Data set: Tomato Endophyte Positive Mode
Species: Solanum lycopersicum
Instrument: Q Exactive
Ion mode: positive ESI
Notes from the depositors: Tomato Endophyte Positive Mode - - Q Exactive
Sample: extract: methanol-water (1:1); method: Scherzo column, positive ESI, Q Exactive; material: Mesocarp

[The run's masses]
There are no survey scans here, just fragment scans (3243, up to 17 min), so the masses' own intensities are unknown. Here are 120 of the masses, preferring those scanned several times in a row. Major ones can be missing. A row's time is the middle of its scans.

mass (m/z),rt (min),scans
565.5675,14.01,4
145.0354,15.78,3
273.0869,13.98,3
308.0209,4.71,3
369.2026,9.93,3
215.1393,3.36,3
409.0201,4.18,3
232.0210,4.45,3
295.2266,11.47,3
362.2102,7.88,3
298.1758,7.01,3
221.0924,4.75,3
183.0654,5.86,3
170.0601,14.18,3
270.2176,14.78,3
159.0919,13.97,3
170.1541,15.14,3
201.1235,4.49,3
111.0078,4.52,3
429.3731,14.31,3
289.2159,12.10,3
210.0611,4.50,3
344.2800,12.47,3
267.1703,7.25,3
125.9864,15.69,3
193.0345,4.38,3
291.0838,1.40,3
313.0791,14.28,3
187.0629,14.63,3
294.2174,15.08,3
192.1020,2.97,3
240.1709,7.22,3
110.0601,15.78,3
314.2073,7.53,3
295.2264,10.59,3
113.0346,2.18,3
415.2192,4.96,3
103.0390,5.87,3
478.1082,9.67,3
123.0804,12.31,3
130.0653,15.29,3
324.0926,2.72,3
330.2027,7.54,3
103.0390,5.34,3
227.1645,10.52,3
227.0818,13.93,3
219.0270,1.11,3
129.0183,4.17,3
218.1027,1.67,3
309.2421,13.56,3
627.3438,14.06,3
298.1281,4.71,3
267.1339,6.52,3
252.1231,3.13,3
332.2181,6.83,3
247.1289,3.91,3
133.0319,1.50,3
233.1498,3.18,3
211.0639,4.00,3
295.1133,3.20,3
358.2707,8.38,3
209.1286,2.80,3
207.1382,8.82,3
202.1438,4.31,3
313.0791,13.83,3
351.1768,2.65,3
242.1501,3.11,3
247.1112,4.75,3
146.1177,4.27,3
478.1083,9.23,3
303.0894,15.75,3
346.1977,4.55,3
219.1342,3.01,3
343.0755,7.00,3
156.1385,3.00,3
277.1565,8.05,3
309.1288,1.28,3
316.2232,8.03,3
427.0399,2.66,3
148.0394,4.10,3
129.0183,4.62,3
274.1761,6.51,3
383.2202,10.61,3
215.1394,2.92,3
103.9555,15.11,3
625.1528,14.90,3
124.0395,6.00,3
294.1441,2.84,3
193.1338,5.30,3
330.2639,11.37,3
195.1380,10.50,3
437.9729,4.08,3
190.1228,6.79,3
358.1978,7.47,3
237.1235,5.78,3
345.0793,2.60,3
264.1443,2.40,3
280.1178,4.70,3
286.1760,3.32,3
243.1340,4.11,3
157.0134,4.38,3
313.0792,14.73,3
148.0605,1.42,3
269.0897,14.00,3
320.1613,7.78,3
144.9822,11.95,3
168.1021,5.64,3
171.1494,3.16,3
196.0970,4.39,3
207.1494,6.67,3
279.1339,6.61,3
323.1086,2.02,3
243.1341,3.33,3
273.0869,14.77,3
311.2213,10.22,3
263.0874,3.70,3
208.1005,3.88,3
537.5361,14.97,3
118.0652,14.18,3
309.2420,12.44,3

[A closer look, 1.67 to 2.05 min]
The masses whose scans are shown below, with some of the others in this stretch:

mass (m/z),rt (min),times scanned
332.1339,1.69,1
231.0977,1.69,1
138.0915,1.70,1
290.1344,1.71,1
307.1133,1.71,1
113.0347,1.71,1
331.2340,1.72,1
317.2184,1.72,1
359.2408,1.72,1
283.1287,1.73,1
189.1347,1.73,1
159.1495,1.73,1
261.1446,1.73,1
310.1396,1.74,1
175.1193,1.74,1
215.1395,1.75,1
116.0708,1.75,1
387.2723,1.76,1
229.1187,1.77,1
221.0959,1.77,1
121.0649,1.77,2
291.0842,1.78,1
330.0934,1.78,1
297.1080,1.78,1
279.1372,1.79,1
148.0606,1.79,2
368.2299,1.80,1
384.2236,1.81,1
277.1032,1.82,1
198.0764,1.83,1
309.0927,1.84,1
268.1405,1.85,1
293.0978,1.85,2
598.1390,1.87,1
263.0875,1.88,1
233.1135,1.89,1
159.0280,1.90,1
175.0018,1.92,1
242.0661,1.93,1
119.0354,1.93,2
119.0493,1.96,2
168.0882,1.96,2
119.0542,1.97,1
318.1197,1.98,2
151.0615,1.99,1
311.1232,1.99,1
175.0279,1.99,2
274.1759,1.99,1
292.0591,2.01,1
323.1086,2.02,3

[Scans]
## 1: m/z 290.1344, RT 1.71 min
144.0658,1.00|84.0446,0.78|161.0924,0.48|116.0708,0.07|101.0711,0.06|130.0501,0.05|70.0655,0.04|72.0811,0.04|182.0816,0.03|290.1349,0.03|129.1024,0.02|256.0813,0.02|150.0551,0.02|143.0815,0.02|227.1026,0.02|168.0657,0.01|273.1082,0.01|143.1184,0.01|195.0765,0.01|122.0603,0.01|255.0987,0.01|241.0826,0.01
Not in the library, but it fragments like Glu-Gln (NC(=O)CCC(NC(=O)C(N)CCC(=O)O)C(=O)O) offset by +14.0157 = +CH2. That gives C11H19N3O6 ([M+H]+). Probably one more CH2 (methylated form or homolog); the site is not known.
Annotated peaks: m/z 84.0446 C4H6NO+; m/z 101.0711 C4H9N2O+ (C7H11NO5 lost); m/z 116.0708 C5H10NO2+ (C6H10N2O4 lost); m/z 130.0501 C5H8NO3+ (C6H12N2O3 lost); m/z 144.0658 C6H10NO3+ (C5H10N2O3 lost); m/z 161.0924 C6H13N2O3+ (C5H7NO3 lost); m/z 168.0657 C8H10NO3+ (C3H10N2O3 lost); m/z 182.0816 C9H12NO3+ (C2H8N2O3 lost); m/z 227.1026 C10H15N2O4+ (CH5NO2 lost); m/z 241.0826 C10H13N2O5+; m/z 255.0987 C11H15N2O5+ (H2O + NH3 lost); m/z 273.1082 C11H17N2O6+ (NH3 lost); m/z 290.1349 precursor

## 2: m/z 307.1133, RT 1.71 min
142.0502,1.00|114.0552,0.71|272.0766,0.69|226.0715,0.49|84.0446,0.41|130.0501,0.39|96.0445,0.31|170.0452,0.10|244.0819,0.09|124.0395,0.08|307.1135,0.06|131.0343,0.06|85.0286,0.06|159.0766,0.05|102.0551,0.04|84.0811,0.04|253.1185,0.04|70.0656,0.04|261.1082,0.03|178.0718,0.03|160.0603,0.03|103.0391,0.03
C11H19N2O8+; most likely C11H15NO8 as [M+NH4]+. No structure assigned. Class: Carboxylic acids and derivatives.
Annotated peaks: m/z 84.0446 C4H6NO+; m/z 85.0286 C4H5O2+; m/z 96.0445 C5H6NO+; m/z 114.0552 C5H8NO2+ (C6H11NO6 lost); m/z 124.0395 C6H6NO2+ (C5H13NO6 lost); m/z 130.0501 C5H8NO3+ (C6H11NO5 lost); m/z 131.0343 C5H7O4+ (C6H12N2O4 lost); m/z 142.0502 C6H8NO3+ (C5H11NO5 lost); m/z 159.0766 C6H11N2O3+ (C5H8O5 lost); m/z 170.0452 C7H8NO4+ (C4H11NO4 lost); m/z 226.0715 C10H12NO5+; m/z 244.0819 C10H14NO6+ (CH5NO2 lost); m/z 272.0766 C11H14NO7+ (H2O + NH3 lost); m/z 307.1135 precursor

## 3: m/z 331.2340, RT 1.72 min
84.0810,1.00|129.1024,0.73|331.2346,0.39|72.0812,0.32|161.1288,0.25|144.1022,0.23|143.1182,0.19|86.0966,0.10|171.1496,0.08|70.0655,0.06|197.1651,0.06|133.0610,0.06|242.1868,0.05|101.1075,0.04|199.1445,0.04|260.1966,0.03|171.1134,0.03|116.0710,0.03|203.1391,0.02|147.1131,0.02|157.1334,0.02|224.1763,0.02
C15H31N4O4+; most likely C15H30N4O4 as [M+H]+. No structure assigned.
Annotated peaks: m/z 70.0655 C4H8N+; m/z 72.0812 C4H10N+; m/z 84.0810 C5H10N+; m/z 86.0966 C5H12N+; m/z 101.1075 C5H13N2+; m/z 129.1024 C6H13N2O+; m/z 133.0610 C4H9N2O3+ (C11H22N2O lost); m/z 143.1182 C7H15N2O+ (C8H16N2O3 lost); m/z 144.1022 C7H14NO2+ (C8H17N3O2 lost); m/z 161.1288 C7H17N2O2+ (C8H14N2O2 lost); m/z 171.1496 C9H19N2O+ (C6H12N2O3 lost); m/z 197.1651 C11H21N2O+ (C4H10N2O3 lost); m/z 242.1868 C12H24N3O2+ (C3H7NO2 lost); m/z 331.2346 precursor

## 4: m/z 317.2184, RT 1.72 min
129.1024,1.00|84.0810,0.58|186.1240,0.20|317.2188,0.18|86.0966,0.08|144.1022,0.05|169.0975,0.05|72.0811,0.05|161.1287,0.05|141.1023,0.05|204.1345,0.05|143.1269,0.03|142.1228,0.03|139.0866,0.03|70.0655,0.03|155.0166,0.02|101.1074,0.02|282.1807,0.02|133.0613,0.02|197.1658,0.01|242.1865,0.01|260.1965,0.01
C14H29N4O4+; most likely C14H28N4O4 as [M+H]+. No structure assigned. Class: Polypeptides.
Annotated peaks: m/z 72.0811 C4H10N+; m/z 84.0810 C5H10N+; m/z 86.0966 C5H12N+; m/z 129.1024 C6H13N2O+ (C8H16N2O3 lost); m/z 141.1023 C7H13N2O+ (C7H16N2O3 lost); m/z 144.1022 C7H14NO2+ (C7H15N3O2 lost); m/z 161.1287 C7H17N2O2+ (C7H12N2O2 lost); m/z 169.0975 C8H13N2O2+ (C6H16N2O2 lost); m/z 186.1240 C8H16N3O2+ (C6H13NO2 lost); m/z 204.1345 C8H18N3O3+ (C6H11NO lost); m/z 317.2188 precursor

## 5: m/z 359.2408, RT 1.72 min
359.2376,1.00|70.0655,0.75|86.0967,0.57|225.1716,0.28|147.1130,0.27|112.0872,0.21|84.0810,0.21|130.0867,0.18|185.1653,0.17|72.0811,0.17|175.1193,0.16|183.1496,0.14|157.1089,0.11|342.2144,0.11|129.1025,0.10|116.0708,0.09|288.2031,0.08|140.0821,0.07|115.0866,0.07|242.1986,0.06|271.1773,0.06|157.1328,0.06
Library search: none. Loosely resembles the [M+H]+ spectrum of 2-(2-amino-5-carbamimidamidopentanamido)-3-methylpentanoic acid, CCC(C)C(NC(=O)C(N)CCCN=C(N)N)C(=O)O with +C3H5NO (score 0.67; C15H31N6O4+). Candidate ion formulas, none certain: C15H31N6O4+, score 0.86. Top candidate: [M+H]+ of C15H30N6O4. Under C15H31N6O4+: assigned product ions: 342.2144 C15H28N5O4+, 288.2031 C12H26N5O3+, 271.1773 C12H23N4O3+, 242.1986 C11H24N5O+, 225.1716 C11H21N4O+, 185.1653 C10H21N2O+, 183.1496 C10H19N2O+, 175.1193 C6H15N4O2+, 157.1328 C8H17N2O+, 157.1089 C6H13N4O+, 147.1130 C6H15N2O2+, 140.0821 C6H10N3O+, 130.0867 C6H12NO2+, 129.1025 C6H13N2O+, 116.0708 C5H10NO2+, 115.0866 C5H11N2O+, 112.0872 C5H10N3+, 86.0967 C5H12N+, 84.0810 C5H10N+, 72.0811 C4H10N+, 70.0655 C4H8N+. Precursor loses NH3 to 342.2144.

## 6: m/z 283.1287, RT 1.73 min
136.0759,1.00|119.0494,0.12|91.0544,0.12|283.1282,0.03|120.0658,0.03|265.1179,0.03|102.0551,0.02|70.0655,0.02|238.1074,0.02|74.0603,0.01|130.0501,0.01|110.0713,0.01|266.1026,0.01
C13H19N2O5+; most likely C13H18N2O5 as [M+H]+. No structure assigned. Class: Carboxylic acids and derivatives.
Annotated peaks: m/z 91.0544 C7H7+ (C6H12N2O5 lost); m/z 119.0494 C8H7O+ (C5H12N2O4 lost); m/z 136.0759 C8H10NO+ (C5H9NO4 lost); m/z 283.1282 precursor
Ranked candidates for C13H18N2O5 [M+H]+: 0.48 tyrosylthreonine, CC(O)C(NC(=O)C(N)Cc1ccc(O)cc1)C(=O)O; 0.52 not listed

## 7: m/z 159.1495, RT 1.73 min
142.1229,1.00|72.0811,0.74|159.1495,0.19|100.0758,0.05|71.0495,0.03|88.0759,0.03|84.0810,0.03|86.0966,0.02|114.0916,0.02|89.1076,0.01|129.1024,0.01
C8H19N2O+; most likely C8H18N2O as [M+H]+. No structure assigned.
Annotated peaks: m/z 72.0811 C4H10N+ (C4H9NO lost); m/z 100.0758 C5H10NO+ (C3H9N lost); m/z 142.1229 C8H16NO+ (NH3 lost); m/z 159.1495 precursor
Ranked candidates for C8H18N2O [M+H]+: 0.12 CCC=C(O)NCCCCN (in silico); 0.88 not listed

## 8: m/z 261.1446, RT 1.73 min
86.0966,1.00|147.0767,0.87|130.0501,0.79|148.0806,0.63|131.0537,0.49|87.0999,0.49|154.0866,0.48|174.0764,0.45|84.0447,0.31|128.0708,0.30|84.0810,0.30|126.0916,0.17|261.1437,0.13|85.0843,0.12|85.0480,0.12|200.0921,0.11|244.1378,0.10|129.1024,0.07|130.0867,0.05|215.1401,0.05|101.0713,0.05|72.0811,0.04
C11H21N2O5+; most likely C11H20N2O5 as [M+H]+. No structure assigned.
Annotated peaks: m/z 84.0447 C4H6NO+ (C7H15NO4 lost); m/z 84.0810 C5H10N+ (C6H11NO5 lost); m/z 86.0966 C5H12N+ (C6H9NO5 lost); m/z 101.0713 C4H9N2O+ (C7H12O4 lost); m/z 126.0916 C7H12NO+ (C4H9NO4 lost); m/z 128.0708 C6H10NO2+ (C5H11NO3 lost); m/z 129.1024 C6H13N2O+ (C5H8O4 lost); m/z 130.0501 C5H8NO3+ (C6H13NO2 lost); m/z 130.0867 C6H12NO2+ (C5H9NO3 lost); m/z 147.0767 C5H11N2O3+ (C6H10O2 lost); m/z 154.0866 C8H12NO2+ (C3H9NO3 lost); m/z 174.0764 C7H12NO4+ (C4H9NO lost); m/z 200.0921 C9H14NO4+ (C2H7NO lost); m/z 215.1401 C10H19N2O3+ (CH2O2 lost); m/z 261.1437 precursor

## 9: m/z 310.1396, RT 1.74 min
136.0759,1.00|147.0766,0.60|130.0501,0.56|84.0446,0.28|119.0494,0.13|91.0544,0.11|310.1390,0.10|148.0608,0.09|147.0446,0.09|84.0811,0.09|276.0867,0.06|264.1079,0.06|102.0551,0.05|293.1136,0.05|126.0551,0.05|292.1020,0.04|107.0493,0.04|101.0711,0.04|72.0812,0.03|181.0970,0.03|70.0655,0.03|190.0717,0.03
Likely tyrosylglutamine, NC(=O)CCC(NC(=O)C(N)Cc1ccc(O)cc1)C(=O)O or a close isomer (C14H19N3O5, [M+H]+). Class: Carboxylic acids and derivatives.
Annotated peaks: m/z 84.0446 C4H6NO+; m/z 84.0811 C5H10N+; m/z 91.0544 C7H7+; m/z 101.0711 C4H9N2O+; m/z 102.0551 C4H8NO2+; m/z 107.0493 C7H7O+; m/z 119.0494 C8H7O+ (C6H13N3O4 lost); m/z 126.0551 C6H8NO2+ (C8H12N2O3 lost); m/z 130.0501 C5H8NO3+ (C9H12N2O2 lost); m/z 136.0759 C8H10NO+ (C6H10N2O4 lost); m/z 147.0446 C9H7O2+ (C5H13N3O3 lost); m/z 147.0766 C5H11N2O3+ (C9H9NO2 lost); m/z 148.0608 C5H10NO4+ (C9H10N2O lost); m/z 293.1136 C14H17N2O5+ (NH3 lost); m/z 310.1390 precursor

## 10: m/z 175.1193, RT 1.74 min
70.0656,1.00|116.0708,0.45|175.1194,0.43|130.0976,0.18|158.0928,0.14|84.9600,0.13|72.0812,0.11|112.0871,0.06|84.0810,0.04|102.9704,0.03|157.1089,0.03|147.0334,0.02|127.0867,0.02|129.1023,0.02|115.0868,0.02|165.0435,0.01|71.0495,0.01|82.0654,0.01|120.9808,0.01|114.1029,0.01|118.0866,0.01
Ion formula C6H15N4O2+; adduct and structure open.
Annotated peaks: m/z 70.0656 C4H8N+ (C2H7N3O2 lost); m/z 72.0812 C4H10N+ (C2H5N3O2 lost); m/z 84.0810 C5H10N+ (CH5N3O2 lost); m/z 112.0871 C5H10N3+ (CH5NO2 lost); m/z 116.0708 C5H10NO2+ (CH5N3 lost); m/z 130.0976 C5H12N3O+ (CH3NO lost); m/z 158.0928 C6H12N3O2+ (NH3 lost); m/z 175.1194 precursor

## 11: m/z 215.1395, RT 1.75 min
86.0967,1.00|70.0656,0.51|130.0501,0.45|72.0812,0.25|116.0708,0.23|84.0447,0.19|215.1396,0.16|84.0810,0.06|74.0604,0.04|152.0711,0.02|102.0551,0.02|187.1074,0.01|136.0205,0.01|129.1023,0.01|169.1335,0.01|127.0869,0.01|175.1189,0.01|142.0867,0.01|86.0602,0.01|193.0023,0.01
Ion formula C10H19N2O3+; adduct and structure open. Class: Carboxylic acids and derivatives.
Annotated peaks: m/z 70.0656 C4H8N+ (C6H11NO3 lost); m/z 72.0812 C4H10N+ (C6H9NO3 lost); m/z 74.0604 C3H8NO+ (C7H11NO2 lost); m/z 84.0447 C4H6NO+ (C6H13NO2 lost); m/z 84.0810 C5H10N+ (C5H9NO3 lost); m/z 86.0967 C5H12N+ (C5H7NO3 lost); m/z 116.0708 C5H10NO2+ (C5H9NO lost); m/z 130.0501 C5H8NO3+ (C5H11N lost); m/z 215.1396 precursor

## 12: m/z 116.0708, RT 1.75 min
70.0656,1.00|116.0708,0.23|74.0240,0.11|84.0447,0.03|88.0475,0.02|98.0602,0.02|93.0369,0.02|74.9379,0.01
Ion formula C5H10NO2+; adduct and structure open. May be an in-source fragment.
Annotated peaks: m/z 70.0656 C4H8N+ (CH2O2 lost); m/z 74.0240 C2H4NO2+ (C3H6 lost); m/z 116.0708 precursor

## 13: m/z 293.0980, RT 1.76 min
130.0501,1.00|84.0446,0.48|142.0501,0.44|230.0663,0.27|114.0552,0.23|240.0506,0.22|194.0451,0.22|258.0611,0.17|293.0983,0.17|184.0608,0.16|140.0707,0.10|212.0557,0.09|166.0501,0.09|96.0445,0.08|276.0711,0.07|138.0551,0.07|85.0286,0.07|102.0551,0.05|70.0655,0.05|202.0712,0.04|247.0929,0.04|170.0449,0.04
C10H17N2O8+; most likely C10H16N2O8 as [M+H]+. No structure assigned.
Annotated peaks: m/z 70.0655 C4H8N+; m/z 84.0446 C4H6NO+; m/z 85.0286 C4H5O2+; m/z 96.0445 C5H6NO+ (C5H11NO7 lost); m/z 102.0551 C4H8NO2+ (C6H9NO6 lost); m/z 114.0552 C5H8NO2+ (C5H9NO6 lost); m/z 130.0501 C5H8NO3+ (C5H9NO5 lost); m/z 138.0551 C7H8NO2+ (C3H9NO6 lost); m/z 140.0707 C7H10NO2+ (C3H7NO6 lost); m/z 142.0501 C6H8NO3+ (C4H9NO5 lost); m/z 166.0501 C8H8NO3+; m/z 170.0449 C7H8NO4+ (C3H9NO4 lost); m/z 184.0608 C8H10NO4+ (C2H7NO4 lost); m/z 194.0451 C9H8NO4+; m/z 202.0712 C8H12NO5+ (C2H5NO3 lost); m/z 212.0557 C9H10NO5+; m/z 230.0663 C9H12NO6+ (CH5NO2 lost); m/z 240.0506 C10H10NO6+ (2 H2O + NH3 lost); m/z 247.0929 C9H15N2O6+ (CH2O2 lost); m/z 258.0611 C10H12NO7+ (H2O + NH3 lost); m/z 276.0711 C10H14NO8+ (NH3 lost); m/z 293.0983 precursor

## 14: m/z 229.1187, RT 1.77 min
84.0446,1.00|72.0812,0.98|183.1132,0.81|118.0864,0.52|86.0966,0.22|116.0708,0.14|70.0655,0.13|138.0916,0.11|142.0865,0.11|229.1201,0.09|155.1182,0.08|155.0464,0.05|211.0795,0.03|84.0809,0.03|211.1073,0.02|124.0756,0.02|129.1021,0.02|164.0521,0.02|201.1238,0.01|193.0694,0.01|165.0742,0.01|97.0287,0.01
Ion formula C10H17N2O4+; adduct and structure open. Class: Carboxylic acids and derivatives.
Annotated peaks: m/z 70.0655 C4H8N+ (C6H9NO4 lost); m/z 72.0812 C4H10N+ (C6H7NO4 lost); m/z 84.0446 C4H6NO+ (C6H11NO3 lost); m/z 86.0966 C5H12N+ (C5H5NO4 lost); m/z 116.0708 C5H10NO2+ (C5H7NO2 lost); m/z 118.0864 C5H12NO2+ (C5H5NO2 lost); m/z 138.0916 C8H12NO+ (C2H5NO3 lost); m/z 142.0865 C7H12NO2+ (C3H5NO2 lost); m/z 155.1182 C8H15N2O+ (C2H2O3 lost); m/z 183.1132 C9H15N2O2+ (CH2O2 lost); m/z 229.1201 precursor
Ranked candidates for C10H16N2O4 [M+H]+: 0.29 Pyroglutamylvaline, CC(C)C(NC(=O)C1CCC(=O)N1)C(=O)O; 0.07 3-(3,6-dioxo-5-propan-2-ylpiperazin-2-yl)propanoic acid, CC(C)C1NC(=O)C(CCC(=O)O)NC1=O; 0.64 not listed

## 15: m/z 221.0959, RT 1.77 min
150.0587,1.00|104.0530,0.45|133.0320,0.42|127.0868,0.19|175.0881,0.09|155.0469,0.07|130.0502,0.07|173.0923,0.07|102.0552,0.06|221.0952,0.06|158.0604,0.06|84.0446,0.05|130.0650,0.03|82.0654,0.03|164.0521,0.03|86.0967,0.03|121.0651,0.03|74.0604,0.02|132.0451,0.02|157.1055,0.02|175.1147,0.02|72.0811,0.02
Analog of Met-C4:0 (CCCC(=O)NC(CCSC)C(=O)O); mass difference +0.9952, +N -CH. So [M+H]+ of C8H16N2O3S. The scaffold is a hypothesis.
Annotated peaks: m/z 74.0604 C3H8NO+ (C5H9NO2S lost); m/z 102.0552 C4H8NO2+ (C4H9NOS lost); m/z 104.0530 C4H10NS+ (C4H7NO3 lost); m/z 127.0868 C6H11N2O+ (C2H6O2S lost); m/z 133.0320 C5H9O2S+ (C3H8N2O lost); m/z 150.0587 C5H12NO2S+ (C3H5NO lost); m/z 173.0923 C7H13N2O3+ (CH4S lost); m/z 221.0952 precursor

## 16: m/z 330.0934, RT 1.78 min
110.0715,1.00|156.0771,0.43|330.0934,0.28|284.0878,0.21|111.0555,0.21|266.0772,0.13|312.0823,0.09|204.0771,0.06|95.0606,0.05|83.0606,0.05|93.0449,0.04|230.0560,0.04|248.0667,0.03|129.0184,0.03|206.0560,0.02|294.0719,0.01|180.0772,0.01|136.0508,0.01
C12H16N3O8+; most likely C12H15N3O8 as [M+H]+. No structure assigned.
Annotated peaks: m/z 83.0606 C4H7N2+; m/z 95.0606 C5H7N2+; m/z 110.0715 C5H8N3+; m/z 111.0555 C5H7N2O+; m/z 156.0771 C6H10N3O2+ (C6H6O6 lost); m/z 204.0771 C10H10N3O2+ (C2H6O6 lost); m/z 266.0772 C11H12N3O5+ (CH2O2 + H2O lost); m/z 284.0878 C11H14N3O6+ (CH2O2 lost); m/z 312.0823 C12H14N3O7+ (H2O lost); m/z 330.0934 precursor
Ranked candidates for C12H15N3O8 [M+H]+: 0.13 O=C(O)CC(O)(CC(=O)NC(Cc1cnc[nH]1)C(=O)O)C(=O)O (in silico); 0.06 O=C(O)CC(O)(CC(=O)O)C(=O)NC(Cc1cnc[nH]1)C(=O)O (in silico); 0.81 not listed

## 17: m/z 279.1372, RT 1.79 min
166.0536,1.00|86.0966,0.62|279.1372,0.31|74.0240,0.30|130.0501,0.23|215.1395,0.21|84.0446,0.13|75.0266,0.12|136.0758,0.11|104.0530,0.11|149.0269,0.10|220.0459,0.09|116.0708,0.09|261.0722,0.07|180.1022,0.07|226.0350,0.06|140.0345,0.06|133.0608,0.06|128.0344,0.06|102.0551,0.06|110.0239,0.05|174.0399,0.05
C11H23N2O4S+; most likely C11H22N2O4S as [M+H]+. No structure assigned.
Annotated peaks: m/z 74.0240 C2H4NO2+; m/z 84.0446 C4H6NO+ (C7H17NO3S lost); m/z 86.0966 C5H12N+ (C6H11NO4S lost); m/z 102.0551 C4H8NO2+ (C7H15NO2S lost); m/z 104.0530 C4H10NS+ (C7H13NO4 lost); m/z 110.0239 C5H4NO2+; m/z 116.0708 C5H10NO2+ (C6H13NO2S lost); m/z 128.0344 C5H6NO3+; m/z 130.0501 C5H8NO3+ (C6H15NOS lost); m/z 133.0608 C4H9N2O3+ (C7H14OS lost); m/z 136.0758 C8H10NO+; m/z 140.0345 C6H6NO3+; m/z 149.0269 C5H9O3S+ (C6H14N2O lost); m/z 166.0536 C5H12NO3S+ (C6H11NO lost); m/z 180.1022 C10H14NO2+; m/z 215.1395 C10H19N2O3+ (CH4OS lost); m/z 279.1372 precursor
Ranked candidates for C11H22N2O4S [M+H]+: 0.39 Ile-Met(O), CCC(C)C(N)C(=O)NC(CC[S+](C)[O-])C(=O)O; 0.18 CC(C)CC(N)C(=O)NC(CCS(C)=O)C(=O)O; 0.43 not listed

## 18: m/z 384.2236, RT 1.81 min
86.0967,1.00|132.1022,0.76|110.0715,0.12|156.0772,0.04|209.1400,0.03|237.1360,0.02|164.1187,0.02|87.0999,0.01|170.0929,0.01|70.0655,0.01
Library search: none. Candidate ion formulas, none certain: C16H34NO9+, score 0.34; C17H30N5O5+, score 0.15. Fragments with one fitting formula: 132.1022 C6H14NO2+, 110.0715 C5H8N3+, 86.0967 C5H12N+. Possible markers: 86.0967 (leucine or isoleucine immonium).

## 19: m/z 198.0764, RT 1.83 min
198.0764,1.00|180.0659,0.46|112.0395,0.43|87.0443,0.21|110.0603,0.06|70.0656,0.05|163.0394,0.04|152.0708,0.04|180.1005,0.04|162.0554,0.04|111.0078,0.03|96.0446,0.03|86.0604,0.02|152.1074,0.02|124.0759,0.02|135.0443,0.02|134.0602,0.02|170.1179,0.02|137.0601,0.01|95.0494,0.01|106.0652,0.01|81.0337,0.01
Ion formula C9H12NO4+; adduct and structure open. May be an in-source fragment.
Annotated peaks: m/z 70.0656 C4H8N+ (C5H4O4 lost); m/z 86.0604 C4H8NO+ (C5H4O3 lost); m/z 87.0443 C4H7O2+ (C5H5NO2 lost); m/z 96.0446 C5H6NO+ (C4H6O3 lost); m/z 110.0603 C6H8NO+ (C3H4O3 lost); m/z 111.0078 C5H3O3+ (C4H9NO lost); m/z 112.0395 C5H6NO2+ (C4H6O2 lost); m/z 124.0759 C7H10NO+ (C2H2O3 lost); m/z 135.0443 C8H7O2+ (CH5NO2 lost); m/z 152.0708 C8H10NO2+ (CH2O2 lost); m/z 162.0554 C9H8NO2+ (2 H2O lost); m/z 163.0394 C9H7O3+ (H2O + NH3 lost); m/z 180.0659 C9H10NO3+ (H2O lost); m/z 198.0764 precursor

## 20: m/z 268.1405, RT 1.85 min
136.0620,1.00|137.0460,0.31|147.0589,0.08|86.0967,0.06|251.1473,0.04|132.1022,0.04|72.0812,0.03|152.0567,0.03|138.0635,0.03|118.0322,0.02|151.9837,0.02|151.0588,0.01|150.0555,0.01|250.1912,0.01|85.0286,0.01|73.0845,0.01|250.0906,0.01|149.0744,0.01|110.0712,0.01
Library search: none. Candidate ion formulas, none certain: C11H18N5O3+, score 0.68. Top candidate: [M+H]+ of C11H17N5O3. Under C11H18N5O3+: fragments: 137.0460 C5H5N4O+, 136.0620 C5H6N5+, 86.0967 C5H12N+.

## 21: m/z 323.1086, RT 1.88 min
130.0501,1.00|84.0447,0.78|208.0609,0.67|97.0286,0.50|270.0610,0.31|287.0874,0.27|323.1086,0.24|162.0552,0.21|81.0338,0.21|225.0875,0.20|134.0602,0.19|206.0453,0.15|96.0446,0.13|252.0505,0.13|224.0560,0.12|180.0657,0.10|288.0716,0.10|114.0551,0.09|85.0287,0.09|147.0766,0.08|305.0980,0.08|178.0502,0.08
C11H19N2O9+; most likely C11H18N2O9 as [M+H]+. No structure assigned. Class: Carboxylic acids and derivatives.
Annotated peaks: m/z 81.0338 C5H5O+; m/z 84.0447 C4H6NO+; m/z 85.0287 C4H5O2+; m/z 96.0446 C5H6NO+; m/z 97.0286 C5H5O2+; m/z 114.0551 C5H8NO2+; m/z 130.0501 C5H8NO3+ (C6H11NO6 lost); m/z 134.0602 C8H8NO+; m/z 147.0766 C5H11N2O3+ (C6H8O6 lost); m/z 162.0552 C9H8NO2+; m/z 178.0502 C9H8NO3+; m/z 180.0657 C9H10NO3+; m/z 206.0453 C10H8NO4+; m/z 208.0609 C10H10NO4+; m/z 224.0560 C10H10NO5+; m/z 225.0875 C10H13N2O4+; m/z 252.0505 C11H10NO6+; m/z 270.0610 C11H12NO7+ (2 H2O + NH3 lost); m/z 287.0874 C11H15N2O7+ (2 H2O lost); m/z 288.0716 C11H14NO8+ (H2O + NH3 lost); m/z 305.0980 C11H17N2O8+ (H2O lost); m/z 323.1086 precursor

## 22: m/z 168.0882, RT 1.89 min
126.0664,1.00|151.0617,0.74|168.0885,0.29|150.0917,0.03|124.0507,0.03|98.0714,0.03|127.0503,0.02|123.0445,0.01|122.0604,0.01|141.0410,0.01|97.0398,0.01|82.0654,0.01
C6H10N5O+; most likely C6H9N5O as [M+H]+. No structure assigned. Class: Diazines.
Annotated peaks: m/z 126.0664 C5H8N3O+ (CH2N2 lost); m/z 151.0617 C6H7N4O+ (NH3 lost); m/z 168.0885 precursor

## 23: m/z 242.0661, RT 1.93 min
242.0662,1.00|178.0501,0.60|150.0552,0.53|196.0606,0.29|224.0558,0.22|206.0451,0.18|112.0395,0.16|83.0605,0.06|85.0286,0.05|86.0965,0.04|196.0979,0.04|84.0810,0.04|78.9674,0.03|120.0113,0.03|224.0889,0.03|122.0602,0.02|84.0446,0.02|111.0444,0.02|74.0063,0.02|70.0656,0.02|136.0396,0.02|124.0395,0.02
C10H12NO6+; most likely C10H11NO6 as [M+H]+. No structure assigned.
Annotated peaks: m/z 85.0286 C4H5O2+ (C6H7NO4 lost); m/z 112.0395 C5H6NO2+ (C5H6O4 lost); m/z 150.0552 C8H8NO2+ (C2H4O4 lost); m/z 178.0501 C9H8NO3+ (CH2O2 + H2O lost); m/z 196.0606 C9H10NO4+ (CH2O2 lost); m/z 206.0451 C10H8NO4+ (2 H2O lost); m/z 224.0558 C10H10NO5+ (H2O lost); m/z 242.0662 precursor
Ranked candidates for C10H11NO6 [M+H]+: 0.42 2-(3-methyl-2,5-dioxopyrrol-1-yl)pentanedioic acid, CC1=CC(=O)N(C(CCC(=O)O)C(=O)O)C1=O; 0.04 2-(4-methyl-2,5-dioxopyrrol-3-yl)pentanedioic acid, CC1=C(C(CCC(=O)O)C(=O)O)C(=O)NC1=O; 0.54 not listed

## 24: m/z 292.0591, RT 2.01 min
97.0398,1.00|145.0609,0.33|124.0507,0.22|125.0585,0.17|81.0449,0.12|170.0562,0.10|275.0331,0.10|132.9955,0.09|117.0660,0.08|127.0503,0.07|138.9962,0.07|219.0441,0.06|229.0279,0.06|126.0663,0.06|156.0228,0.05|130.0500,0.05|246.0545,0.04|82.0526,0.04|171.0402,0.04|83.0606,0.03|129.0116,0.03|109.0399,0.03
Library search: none. Candidate ion formulas, none certain: C9H14N3O6S+, score 0.73. Top candidate: [M+H]+ of C9H13N3O6S. Under C9H14N3O6S+: fragment formulas: 275.0331 C9H11N2O6S+, 246.0545 C8H12N3O4S+, 229.0279 C8H9N2O4S+, 219.0441 C7H11N2O4S+, 170.0562 C6H8N3O3+, 156.0228 C5H6N3OS+, 145.0609 C5H9N2O3+, 138.9962 C5H3N2OS+, 132.9955 C4H5O3S+, 130.0500 C5H8NO3+, 127.0503 C5H7N2O2+, 126.0663 C5H8N3O+, 124.0507 C5H6N3O+, 117.0660 C4H9N2O2+, 97.0398 C4H5N2O+, 81.0449 C4H5N2+.

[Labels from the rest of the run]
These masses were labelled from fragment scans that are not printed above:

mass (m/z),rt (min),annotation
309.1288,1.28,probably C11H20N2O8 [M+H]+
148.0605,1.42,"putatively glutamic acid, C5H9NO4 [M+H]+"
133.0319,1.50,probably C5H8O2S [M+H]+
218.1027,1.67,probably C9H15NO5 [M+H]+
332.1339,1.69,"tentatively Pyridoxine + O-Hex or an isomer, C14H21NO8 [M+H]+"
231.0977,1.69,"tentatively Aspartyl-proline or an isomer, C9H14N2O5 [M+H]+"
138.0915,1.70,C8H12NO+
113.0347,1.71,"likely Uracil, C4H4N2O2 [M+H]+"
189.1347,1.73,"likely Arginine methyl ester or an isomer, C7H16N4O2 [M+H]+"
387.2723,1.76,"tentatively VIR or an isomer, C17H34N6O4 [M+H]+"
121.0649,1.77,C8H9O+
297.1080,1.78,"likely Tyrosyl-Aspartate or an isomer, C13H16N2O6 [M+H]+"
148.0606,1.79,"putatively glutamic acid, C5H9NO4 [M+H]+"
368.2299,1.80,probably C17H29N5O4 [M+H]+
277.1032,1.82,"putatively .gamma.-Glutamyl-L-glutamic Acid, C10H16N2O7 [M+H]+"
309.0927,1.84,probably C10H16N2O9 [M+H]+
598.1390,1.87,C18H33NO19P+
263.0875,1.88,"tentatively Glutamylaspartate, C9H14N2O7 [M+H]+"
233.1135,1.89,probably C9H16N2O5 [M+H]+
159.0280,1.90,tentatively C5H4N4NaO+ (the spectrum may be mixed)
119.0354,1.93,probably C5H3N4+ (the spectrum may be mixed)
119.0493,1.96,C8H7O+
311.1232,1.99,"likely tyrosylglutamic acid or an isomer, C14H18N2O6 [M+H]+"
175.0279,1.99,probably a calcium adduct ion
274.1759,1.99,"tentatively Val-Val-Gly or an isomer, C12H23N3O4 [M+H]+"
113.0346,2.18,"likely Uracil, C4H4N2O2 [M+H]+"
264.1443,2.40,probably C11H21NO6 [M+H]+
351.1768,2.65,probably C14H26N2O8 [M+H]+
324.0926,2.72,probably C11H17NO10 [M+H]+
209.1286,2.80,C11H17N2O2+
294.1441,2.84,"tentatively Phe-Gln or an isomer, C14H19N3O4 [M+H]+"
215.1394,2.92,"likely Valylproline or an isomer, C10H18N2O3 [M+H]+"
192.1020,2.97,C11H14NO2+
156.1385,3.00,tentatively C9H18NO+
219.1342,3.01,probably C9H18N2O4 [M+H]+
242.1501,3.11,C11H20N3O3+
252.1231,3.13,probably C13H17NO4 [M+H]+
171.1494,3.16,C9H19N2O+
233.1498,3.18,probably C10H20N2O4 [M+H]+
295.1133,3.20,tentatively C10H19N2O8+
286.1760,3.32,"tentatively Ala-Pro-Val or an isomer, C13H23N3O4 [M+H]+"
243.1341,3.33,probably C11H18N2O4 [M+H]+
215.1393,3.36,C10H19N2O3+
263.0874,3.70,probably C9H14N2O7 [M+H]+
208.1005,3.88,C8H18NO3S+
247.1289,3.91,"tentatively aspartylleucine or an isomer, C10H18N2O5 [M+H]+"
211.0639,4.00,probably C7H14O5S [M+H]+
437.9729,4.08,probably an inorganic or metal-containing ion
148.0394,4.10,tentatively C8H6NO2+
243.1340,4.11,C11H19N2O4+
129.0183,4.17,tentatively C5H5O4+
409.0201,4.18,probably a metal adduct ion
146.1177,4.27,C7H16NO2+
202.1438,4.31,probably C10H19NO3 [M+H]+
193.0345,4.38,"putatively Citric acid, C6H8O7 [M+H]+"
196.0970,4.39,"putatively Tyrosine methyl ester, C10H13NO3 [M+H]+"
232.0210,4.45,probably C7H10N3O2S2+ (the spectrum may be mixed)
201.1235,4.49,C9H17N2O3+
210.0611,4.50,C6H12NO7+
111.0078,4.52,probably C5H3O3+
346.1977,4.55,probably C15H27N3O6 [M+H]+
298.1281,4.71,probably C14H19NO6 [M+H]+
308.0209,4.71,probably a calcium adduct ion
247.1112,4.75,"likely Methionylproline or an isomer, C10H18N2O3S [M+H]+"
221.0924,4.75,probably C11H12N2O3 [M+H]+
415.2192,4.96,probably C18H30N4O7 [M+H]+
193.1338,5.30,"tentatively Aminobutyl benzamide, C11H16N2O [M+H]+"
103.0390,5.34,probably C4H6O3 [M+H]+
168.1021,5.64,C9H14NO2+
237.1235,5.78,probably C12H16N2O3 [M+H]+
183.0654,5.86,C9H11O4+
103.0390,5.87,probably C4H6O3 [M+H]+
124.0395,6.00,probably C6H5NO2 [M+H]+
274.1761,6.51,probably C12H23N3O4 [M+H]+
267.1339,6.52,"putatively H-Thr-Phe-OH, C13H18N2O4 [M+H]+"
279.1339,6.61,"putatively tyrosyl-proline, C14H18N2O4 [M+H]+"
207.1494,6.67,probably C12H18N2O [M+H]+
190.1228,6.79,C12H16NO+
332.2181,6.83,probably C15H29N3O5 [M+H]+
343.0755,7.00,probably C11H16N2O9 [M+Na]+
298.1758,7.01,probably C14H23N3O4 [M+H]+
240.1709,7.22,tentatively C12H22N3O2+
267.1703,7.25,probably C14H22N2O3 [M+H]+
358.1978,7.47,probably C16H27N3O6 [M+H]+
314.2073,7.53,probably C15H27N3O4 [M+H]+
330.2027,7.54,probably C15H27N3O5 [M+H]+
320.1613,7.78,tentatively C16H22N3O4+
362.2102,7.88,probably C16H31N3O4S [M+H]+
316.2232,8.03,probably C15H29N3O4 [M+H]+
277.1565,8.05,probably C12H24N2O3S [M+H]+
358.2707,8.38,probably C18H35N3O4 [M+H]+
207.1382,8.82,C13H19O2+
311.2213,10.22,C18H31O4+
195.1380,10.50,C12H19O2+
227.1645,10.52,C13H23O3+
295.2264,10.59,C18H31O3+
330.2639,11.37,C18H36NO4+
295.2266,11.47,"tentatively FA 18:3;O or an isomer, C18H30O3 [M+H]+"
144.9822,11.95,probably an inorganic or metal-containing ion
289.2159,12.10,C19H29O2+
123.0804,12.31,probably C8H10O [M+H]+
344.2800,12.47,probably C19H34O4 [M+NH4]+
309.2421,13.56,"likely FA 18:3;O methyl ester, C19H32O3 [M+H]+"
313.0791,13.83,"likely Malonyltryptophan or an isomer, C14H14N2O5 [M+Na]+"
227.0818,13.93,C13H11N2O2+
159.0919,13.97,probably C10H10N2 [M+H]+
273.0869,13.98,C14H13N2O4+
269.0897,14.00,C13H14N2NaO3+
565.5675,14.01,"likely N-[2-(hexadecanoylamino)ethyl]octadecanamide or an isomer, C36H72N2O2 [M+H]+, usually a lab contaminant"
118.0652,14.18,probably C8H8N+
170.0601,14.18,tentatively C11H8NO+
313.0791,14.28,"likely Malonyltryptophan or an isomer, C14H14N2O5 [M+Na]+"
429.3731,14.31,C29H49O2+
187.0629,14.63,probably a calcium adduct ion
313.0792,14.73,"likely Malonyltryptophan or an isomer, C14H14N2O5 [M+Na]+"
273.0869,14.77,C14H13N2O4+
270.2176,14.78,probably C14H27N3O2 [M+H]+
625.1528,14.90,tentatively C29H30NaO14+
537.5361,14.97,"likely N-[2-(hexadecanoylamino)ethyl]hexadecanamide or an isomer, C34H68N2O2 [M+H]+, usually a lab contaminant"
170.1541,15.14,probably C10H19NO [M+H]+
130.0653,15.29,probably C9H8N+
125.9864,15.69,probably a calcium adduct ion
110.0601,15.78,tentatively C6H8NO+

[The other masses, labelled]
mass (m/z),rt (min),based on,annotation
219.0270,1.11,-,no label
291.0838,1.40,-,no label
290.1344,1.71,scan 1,probably C11H19N3O6 [M+H]+
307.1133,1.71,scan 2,probably C11H15NO8 [M+NH4]+
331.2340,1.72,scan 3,probably C15H30N4O4 [M+H]+
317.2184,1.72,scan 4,probably C14H28N4O4 [M+H]+
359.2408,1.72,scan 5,no label
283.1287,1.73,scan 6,probably C13H18N2O5 [M+H]+
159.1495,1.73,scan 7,probably C8H18N2O [M+H]+
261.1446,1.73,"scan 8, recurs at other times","probably C11H20N2O5 [M+H]+ (perhaps background, or a peak's tail)"
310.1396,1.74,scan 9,"likely tyrosylglutamine or an isomer, C14H19N3O5 [M+H]+"
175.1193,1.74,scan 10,C6H15N4O2+
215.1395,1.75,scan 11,C10H19N2O3+
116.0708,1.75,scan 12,C5H10NO2+
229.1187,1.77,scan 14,C10H17N2O4+
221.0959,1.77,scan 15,probably C8H16N2O3S [M+H]+
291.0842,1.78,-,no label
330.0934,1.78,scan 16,probably C12H15N3O8 [M+H]+
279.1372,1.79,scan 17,probably C11H22N2O4S [M+H]+
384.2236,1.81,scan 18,no label
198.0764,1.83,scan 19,C9H12NO4+
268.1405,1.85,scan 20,no label
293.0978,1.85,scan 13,probably C10H16N2O8 [M+H]+
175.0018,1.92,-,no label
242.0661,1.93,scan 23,probably C10H11NO6 [M+H]+
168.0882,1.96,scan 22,probably C6H9N5O [M+H]+
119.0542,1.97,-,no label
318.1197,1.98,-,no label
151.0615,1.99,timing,probably [M+H-NH3]+ of the molecule that gives 168.0882 (C6H9N5O)
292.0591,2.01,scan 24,no label
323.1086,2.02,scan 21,probably C11H18N2O9 [M+H]+
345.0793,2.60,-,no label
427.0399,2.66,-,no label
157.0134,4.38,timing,probably [M+H-2H2O]+ of the molecule that gives 193.0345 (putatively Citric acid)
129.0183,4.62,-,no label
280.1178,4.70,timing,probably [M+H-H2O]+ of the molecule that gives 298.1281 (C14H19NO6)
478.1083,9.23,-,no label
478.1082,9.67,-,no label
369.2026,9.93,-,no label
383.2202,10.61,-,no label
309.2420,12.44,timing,probably [M+H-H2O]+ of the molecule that gives 344.2800 (C19H34O4)
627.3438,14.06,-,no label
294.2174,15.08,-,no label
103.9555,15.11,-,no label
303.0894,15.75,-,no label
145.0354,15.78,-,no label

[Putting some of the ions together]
- At 1.96 min, 2 masses probably come from one molecule, C6H9N5O: 168.0882 [M+H]+ and 151.0615 [M+H-NH3]+.
- At 4.38 min, 2 masses probably come from one molecule, putatively Citric acid (C6H8O7): 193.0345 [M+H]+ and 157.0134 [M+H-2H2O]+.
- At 4.71 min, 2 masses probably come from one molecule, C14H19NO6: 298.1281 [M+H]+ and 280.1178 [M+H-H2O]+.
- At 12.47 min, 2 masses probably come from one molecule, C19H34O4: 344.2800 [M+NH4]+ and 309.2420 [M+H-H2O]+.